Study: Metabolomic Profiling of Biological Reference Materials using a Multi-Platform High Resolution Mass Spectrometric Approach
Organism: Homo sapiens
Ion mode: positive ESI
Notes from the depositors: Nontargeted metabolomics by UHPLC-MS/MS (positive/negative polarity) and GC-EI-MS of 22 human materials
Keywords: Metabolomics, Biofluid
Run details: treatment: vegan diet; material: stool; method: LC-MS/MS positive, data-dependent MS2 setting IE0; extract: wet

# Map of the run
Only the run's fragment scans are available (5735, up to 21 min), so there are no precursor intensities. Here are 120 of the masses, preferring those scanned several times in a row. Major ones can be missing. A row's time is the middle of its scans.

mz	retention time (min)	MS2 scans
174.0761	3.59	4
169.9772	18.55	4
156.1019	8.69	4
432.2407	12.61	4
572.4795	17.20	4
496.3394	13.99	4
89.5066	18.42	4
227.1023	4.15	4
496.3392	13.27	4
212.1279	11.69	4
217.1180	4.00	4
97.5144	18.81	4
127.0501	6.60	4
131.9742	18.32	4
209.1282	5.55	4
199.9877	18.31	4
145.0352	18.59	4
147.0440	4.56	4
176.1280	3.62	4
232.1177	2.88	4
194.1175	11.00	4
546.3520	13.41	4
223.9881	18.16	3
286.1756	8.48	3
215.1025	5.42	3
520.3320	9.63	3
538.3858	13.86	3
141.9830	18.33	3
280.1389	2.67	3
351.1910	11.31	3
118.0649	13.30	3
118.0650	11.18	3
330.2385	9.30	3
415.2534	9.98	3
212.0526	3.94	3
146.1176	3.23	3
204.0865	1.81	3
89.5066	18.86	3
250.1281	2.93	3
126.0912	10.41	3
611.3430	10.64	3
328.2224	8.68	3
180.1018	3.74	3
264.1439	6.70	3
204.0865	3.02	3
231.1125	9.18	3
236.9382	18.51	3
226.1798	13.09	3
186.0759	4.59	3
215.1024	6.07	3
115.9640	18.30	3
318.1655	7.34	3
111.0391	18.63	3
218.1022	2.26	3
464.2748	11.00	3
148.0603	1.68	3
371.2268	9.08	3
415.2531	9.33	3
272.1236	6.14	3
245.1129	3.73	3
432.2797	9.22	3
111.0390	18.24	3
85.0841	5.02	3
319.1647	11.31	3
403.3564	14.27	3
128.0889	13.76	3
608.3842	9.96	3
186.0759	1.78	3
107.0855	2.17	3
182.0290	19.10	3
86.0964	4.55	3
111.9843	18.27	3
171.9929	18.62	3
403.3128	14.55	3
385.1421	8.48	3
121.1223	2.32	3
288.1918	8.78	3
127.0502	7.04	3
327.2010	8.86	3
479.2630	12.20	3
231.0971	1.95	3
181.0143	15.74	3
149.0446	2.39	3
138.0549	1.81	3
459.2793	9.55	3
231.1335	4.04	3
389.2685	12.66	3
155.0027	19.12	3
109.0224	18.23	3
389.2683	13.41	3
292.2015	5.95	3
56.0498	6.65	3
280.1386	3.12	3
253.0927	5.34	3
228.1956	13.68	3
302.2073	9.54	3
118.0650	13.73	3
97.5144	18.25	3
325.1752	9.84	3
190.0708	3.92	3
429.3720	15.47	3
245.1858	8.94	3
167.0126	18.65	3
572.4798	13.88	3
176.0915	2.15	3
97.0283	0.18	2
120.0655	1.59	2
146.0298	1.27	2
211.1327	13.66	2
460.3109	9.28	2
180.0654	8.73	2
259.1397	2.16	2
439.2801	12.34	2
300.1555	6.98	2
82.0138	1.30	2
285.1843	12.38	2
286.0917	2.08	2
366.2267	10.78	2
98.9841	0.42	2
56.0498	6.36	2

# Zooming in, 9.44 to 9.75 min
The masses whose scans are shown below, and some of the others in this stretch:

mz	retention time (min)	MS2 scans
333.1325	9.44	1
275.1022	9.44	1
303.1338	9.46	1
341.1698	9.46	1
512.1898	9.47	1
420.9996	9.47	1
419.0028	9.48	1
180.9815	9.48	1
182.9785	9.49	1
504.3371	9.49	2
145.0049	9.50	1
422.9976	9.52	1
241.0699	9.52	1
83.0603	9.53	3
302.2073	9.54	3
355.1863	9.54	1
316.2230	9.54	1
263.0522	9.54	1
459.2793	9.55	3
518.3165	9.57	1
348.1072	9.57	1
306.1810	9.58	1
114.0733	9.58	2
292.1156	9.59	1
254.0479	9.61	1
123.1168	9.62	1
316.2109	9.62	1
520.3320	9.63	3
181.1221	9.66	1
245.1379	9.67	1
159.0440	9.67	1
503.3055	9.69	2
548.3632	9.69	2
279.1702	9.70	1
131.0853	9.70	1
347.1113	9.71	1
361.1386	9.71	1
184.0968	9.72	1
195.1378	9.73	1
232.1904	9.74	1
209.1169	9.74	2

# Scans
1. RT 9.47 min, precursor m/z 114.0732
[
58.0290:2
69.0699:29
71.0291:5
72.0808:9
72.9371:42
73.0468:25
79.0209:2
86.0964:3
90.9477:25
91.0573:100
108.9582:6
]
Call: No annotation.

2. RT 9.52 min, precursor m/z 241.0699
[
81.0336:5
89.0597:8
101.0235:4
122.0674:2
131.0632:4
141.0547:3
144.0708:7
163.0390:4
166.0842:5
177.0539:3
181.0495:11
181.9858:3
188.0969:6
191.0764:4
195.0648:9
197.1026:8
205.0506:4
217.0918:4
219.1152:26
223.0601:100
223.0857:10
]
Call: Assigned product ions: 223.0601 C11H11O5+, 195.0648 C10H11O4+, 181.0495 C9H9O4+. C11H13O6+; most likely C11H12O6 as [M+H]+. No structure assigned.

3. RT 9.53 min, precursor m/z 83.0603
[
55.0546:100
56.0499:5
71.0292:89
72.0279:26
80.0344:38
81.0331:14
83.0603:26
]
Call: C4H7N2+; most likely C4H6N2 as [M+H]+. No structure assigned.

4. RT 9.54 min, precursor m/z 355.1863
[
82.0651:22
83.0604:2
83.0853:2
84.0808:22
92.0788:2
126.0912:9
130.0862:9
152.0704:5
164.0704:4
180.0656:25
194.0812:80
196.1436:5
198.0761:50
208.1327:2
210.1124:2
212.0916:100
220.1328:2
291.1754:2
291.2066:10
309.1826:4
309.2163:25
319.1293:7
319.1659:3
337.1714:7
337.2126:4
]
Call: Tentative formulas, best first: C17H27N2O6+, score 0.87. The first would be C17H26N2O6 as [M+H]+. Assuming C17H27N2O6+: fragments: 212.0916 C10H14NO4+, 194.0812 C10H12NO3+.

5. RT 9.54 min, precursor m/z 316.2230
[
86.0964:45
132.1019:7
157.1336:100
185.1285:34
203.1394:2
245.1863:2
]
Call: Fragments: 185.1285 C9H17N2O2+, 157.1336 C8H17N2O+, 132.1019 C6H14NO2+, 86.0964 C5H12N+. C15H30N3O4+; most likely C15H29N3O4 as [M+H]+. No structure assigned.
Ranked candidates for C15H29N3O4 [M+H]+:
- 0.08 Ala-Ile-Ile, CCC(C)C(NC(=O)C(NC(=O)C(C)N)C(C)CC)C(=O)O
- 0.06 Ala-Ile-Leu, CCC(C)C(NC(=O)C(C)N)C(=O)NC(CC(C)C)C(=O)O
- 0.05 Ala-Leu-Ile, CCC(C)C(NC(=O)C(CC(C)C)NC(=O)C(C)N)C(=O)O
- 0.03 Ala-Leu-Leu, CC(C)CC(NC(=O)C(CC(C)C)NC(=O)C(C)N)C(=O)O
- 0.78 none of these

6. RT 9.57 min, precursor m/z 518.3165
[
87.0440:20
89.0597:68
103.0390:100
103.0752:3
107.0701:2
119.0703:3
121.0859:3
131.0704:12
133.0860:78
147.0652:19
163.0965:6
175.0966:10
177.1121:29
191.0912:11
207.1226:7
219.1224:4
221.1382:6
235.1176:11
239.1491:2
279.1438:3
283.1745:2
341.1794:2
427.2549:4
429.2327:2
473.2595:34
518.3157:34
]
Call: Peaks explained: 133.0860 C6H13O3+, 103.0390 C4H7O3+, 89.0597 C4H9O2+. C22H48NO12+; most likely C22H44O12 as [M+NH4]+. No structure assigned. Likely class: Carboxylic acids and derivatives.
Ranked candidates for C22H44O12 [M+NH4]+:
- 0.20 CCOC(=O)COCCOCCOCCOCCOCCOCCOCCOCCOCCO (in silico)
- 0.03 COC(=O)CCOCCOCCOCCOCCOCCOCCOCCOCCOCCO
- 0.77 none of these

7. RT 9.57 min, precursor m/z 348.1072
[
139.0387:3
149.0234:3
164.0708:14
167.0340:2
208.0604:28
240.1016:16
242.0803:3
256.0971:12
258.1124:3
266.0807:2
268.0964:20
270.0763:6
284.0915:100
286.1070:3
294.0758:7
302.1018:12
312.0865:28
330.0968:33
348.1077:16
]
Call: Assigned ions: 330.0968 C17H16NO6+, 284.0915 C16H14NO4+. C17H18NO7+; most likely C17H17NO7 as [M+H]+. No structure assigned.

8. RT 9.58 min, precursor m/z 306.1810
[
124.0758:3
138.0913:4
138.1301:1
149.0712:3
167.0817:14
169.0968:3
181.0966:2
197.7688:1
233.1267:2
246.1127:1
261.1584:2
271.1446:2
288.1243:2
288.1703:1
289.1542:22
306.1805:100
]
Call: Fragments: 289.1542 C16H21N2O3+, 167.0817 C8H11N2O2+, 149.0712 C8H9N2O+, 138.0913 C8H12NO+. Tentative composition C16H24N3O3+.

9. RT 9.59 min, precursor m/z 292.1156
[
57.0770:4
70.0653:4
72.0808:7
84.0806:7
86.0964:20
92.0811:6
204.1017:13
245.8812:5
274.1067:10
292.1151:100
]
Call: Tentative composition C13H19NNaO5+. Another ion of the same compound would help confirm this.

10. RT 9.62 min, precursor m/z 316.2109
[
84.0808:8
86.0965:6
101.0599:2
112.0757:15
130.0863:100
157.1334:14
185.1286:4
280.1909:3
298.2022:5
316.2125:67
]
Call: Peaks explained: 130.0863 C6H12NO2+, 112.0757 C6H10NO+. C16H30NO5+; most likely C16H29NO5 as [M+H]+. No structure assigned.

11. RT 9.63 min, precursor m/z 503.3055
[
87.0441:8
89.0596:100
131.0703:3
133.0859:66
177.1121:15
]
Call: Assigned ions: 177.1121 C8H17O4+, 133.0859 C6H13O3+, 89.0596 C4H9O2+, 87.0441 C4H7O2+. [M+H]+, C22H46O12, OCCOCCOCCOCCOCCOCCOCCOCCOCCOCCOCCO, undecaethylene glycol [level 2]

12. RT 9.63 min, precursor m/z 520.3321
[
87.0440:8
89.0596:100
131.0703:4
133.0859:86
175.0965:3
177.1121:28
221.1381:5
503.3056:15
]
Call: Elutes with scan 11, and the two masses fit one molecule, C22H46O12, as [M+H]+ there and [M+NH4]+ here. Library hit: undecaethylene glycol; C22H46O12; [M+NH4]+; OCCOCCOCCOCCOCCOCCOCCOCCOCCOCCOCCO. Stereochemistry is not determined.

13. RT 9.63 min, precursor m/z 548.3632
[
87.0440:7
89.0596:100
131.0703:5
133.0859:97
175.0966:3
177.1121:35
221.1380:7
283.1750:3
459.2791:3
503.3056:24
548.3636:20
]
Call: Assigned ions: 503.3056 C22H47O12+, 177.1121 C8H17O4+, 133.0859 C6H13O3+, 89.0596 C4H9O2+. C24H54NO12+; most likely C24H50O12 as [M+NH4]+. No structure assigned.
Ranked candidates for C24H50O12 [M+NH4]+:
- 0.13 CCOCCOCCOCCOCCOCCOCCOCCOCCOCCOCCOCCO (in silico)
- 0.87 none of these

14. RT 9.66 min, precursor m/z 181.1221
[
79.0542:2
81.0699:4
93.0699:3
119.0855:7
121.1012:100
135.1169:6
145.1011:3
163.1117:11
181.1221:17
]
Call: Ion formula C11H17O2+; adduct and structure open.

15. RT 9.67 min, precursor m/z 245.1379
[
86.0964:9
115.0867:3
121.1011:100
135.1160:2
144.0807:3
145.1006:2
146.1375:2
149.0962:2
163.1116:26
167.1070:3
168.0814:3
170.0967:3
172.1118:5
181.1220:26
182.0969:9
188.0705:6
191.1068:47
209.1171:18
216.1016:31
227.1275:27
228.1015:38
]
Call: Assigned ions: 191.1068 C12H15O2+, 121.1011 C9H13+. C12H21O5+; most likely C12H20O5 as [M+H]+. No structure assigned.

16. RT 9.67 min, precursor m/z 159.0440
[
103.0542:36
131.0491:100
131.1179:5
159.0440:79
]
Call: Fragments: 131.0491 C9H7O+, 103.0542 C8H7+. Ion formula C10H7O2+; adduct and structure open.

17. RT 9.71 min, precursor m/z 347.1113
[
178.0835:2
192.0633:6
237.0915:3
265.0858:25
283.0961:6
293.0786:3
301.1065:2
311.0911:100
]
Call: Assigned product ions: 311.0911 C18H15O5+, 265.0858 C17H13O3+. C18H19O7+; most likely C18H18O7 as [M+H]+. No structure assigned.
Ranked candidates for C18H18O7 [M+H]+:
- 0.10 Icacenone, O=C1CC2C(CC3OC(=O)C4C3C23COC4(O)C(O)C3)c2occc21
- 0.06 O=C1OCC(C(O)c2ccc(O)c(O)c2)C1Cc1ccc(O)c(O)c1
- 0.03 O=C(O)CCCC1=C(CCCC(=O)O)C(=O)c2c(O)cccc2C1=O
- 0.81 none of these

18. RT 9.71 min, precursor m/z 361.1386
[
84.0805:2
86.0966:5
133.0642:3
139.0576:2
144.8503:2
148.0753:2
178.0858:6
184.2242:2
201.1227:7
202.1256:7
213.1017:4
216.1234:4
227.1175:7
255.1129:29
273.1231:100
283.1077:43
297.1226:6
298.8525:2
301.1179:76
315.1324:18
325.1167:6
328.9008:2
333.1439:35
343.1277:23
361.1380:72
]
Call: Assigned product ions: 343.1277 C18H19N2O5+, 333.1439 C17H21N2O5+, 301.1179 C16H17N2O4+, 283.1077 C16H15N2O3+, 273.1231 C15H17N2O3+, 255.1129 C15H15N2O2+. C18H21N2O6+; most likely C18H20N2O6 as [M+H]+. No structure assigned.
Ranked candidates for C18H20N2O6 [M+H]+:
- 0.09 CC1=C(CCC(=O)O)C(=Cc2[nH]c(C=O)c(C)c2CCC(=O)O)NC1=O (in silico)
- 0.03 Cc1c(-c2[nH]c(C=O)c(CCC(=O)O)c2C)[nH]c(C=O)c1CCC(=O)O (in silico)
- 0.03 Cc1c(C=O)[nH]c(-c2[nH]c(C=O)c(C)c2CCC(=O)O)c1CCC(=O)O (in silico)
- 0.85 none of these

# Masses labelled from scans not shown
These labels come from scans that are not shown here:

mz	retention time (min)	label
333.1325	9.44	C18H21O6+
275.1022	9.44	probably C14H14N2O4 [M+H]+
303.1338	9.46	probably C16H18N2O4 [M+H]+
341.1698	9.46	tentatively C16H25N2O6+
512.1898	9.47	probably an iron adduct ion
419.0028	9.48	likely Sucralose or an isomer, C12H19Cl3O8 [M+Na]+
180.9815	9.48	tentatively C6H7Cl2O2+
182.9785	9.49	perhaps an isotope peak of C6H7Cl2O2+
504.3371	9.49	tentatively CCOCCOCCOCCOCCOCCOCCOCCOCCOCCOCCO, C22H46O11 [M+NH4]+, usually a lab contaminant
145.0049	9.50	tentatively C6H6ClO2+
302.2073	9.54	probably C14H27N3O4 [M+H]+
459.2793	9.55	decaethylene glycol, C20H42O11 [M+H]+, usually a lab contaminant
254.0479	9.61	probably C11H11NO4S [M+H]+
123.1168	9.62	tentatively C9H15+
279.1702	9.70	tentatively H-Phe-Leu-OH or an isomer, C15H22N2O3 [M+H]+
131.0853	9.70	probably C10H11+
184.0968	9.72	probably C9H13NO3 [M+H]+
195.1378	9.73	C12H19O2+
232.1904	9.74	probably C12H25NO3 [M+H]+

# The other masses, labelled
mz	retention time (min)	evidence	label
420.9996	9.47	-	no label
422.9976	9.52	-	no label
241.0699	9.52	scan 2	probably C11H12O6 [M+H]+
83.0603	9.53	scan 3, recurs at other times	probably C4H6N2 [M+H]+ (perhaps background, or a peak's tail)
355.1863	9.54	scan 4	no label
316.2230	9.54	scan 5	probably C15H29N3O4 [M+H]+
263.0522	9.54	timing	probably [M+Na]+ of the molecule that gives 241.0699 (C11H12O6)
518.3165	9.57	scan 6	probably C22H44O12 [M+NH4]+
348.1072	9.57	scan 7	probably C17H17NO7 [M+H]+
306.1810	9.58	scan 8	tentatively C16H24N3O3+
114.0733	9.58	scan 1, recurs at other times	no label (perhaps background, or a peak's tail)
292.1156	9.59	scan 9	tentatively C13H19NNaO5+
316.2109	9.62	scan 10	probably C16H29NO5 [M+H]+
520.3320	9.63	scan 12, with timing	probably [M+NH4]+ of the molecule that gives 503.3055 (putatively undecaethylene glycol), usually a lab contaminant
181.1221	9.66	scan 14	C11H17O2+
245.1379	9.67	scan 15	probably C12H20O5 [M+H]+
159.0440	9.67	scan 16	C10H7O2+
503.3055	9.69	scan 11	putatively undecaethylene glycol, C22H46O12 [M+H]+, usually a lab contaminant
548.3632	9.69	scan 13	probably C24H50O12 [M+NH4]+, in a PEG-type series, so probably a contaminant
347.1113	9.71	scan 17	probably C18H18O7 [M+H]+
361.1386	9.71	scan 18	probably C18H20N2O6 [M+H]+
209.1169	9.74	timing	probably [M+H-2H2O]+ of the molecule that gives 245.1379 (C12H20O5)

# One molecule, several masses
- At 9.52 min, 2 masses probably come from one molecule, C11H12O6: 241.0699 [M+H]+ and 263.0522 [M+Na]+.
- At 9.67 min, 2 masses probably come from one molecule, C12H20O5: 245.1379 [M+H]+ and 209.1169 [M+H-2H2O]+.
- At 9.69 min, 2 masses probably come from one molecule, putatively undecaethylene glycol (C22H46O12), usually a lab contaminant: 503.3055 [M+H]+ and 520.3320 [M+NH4]+.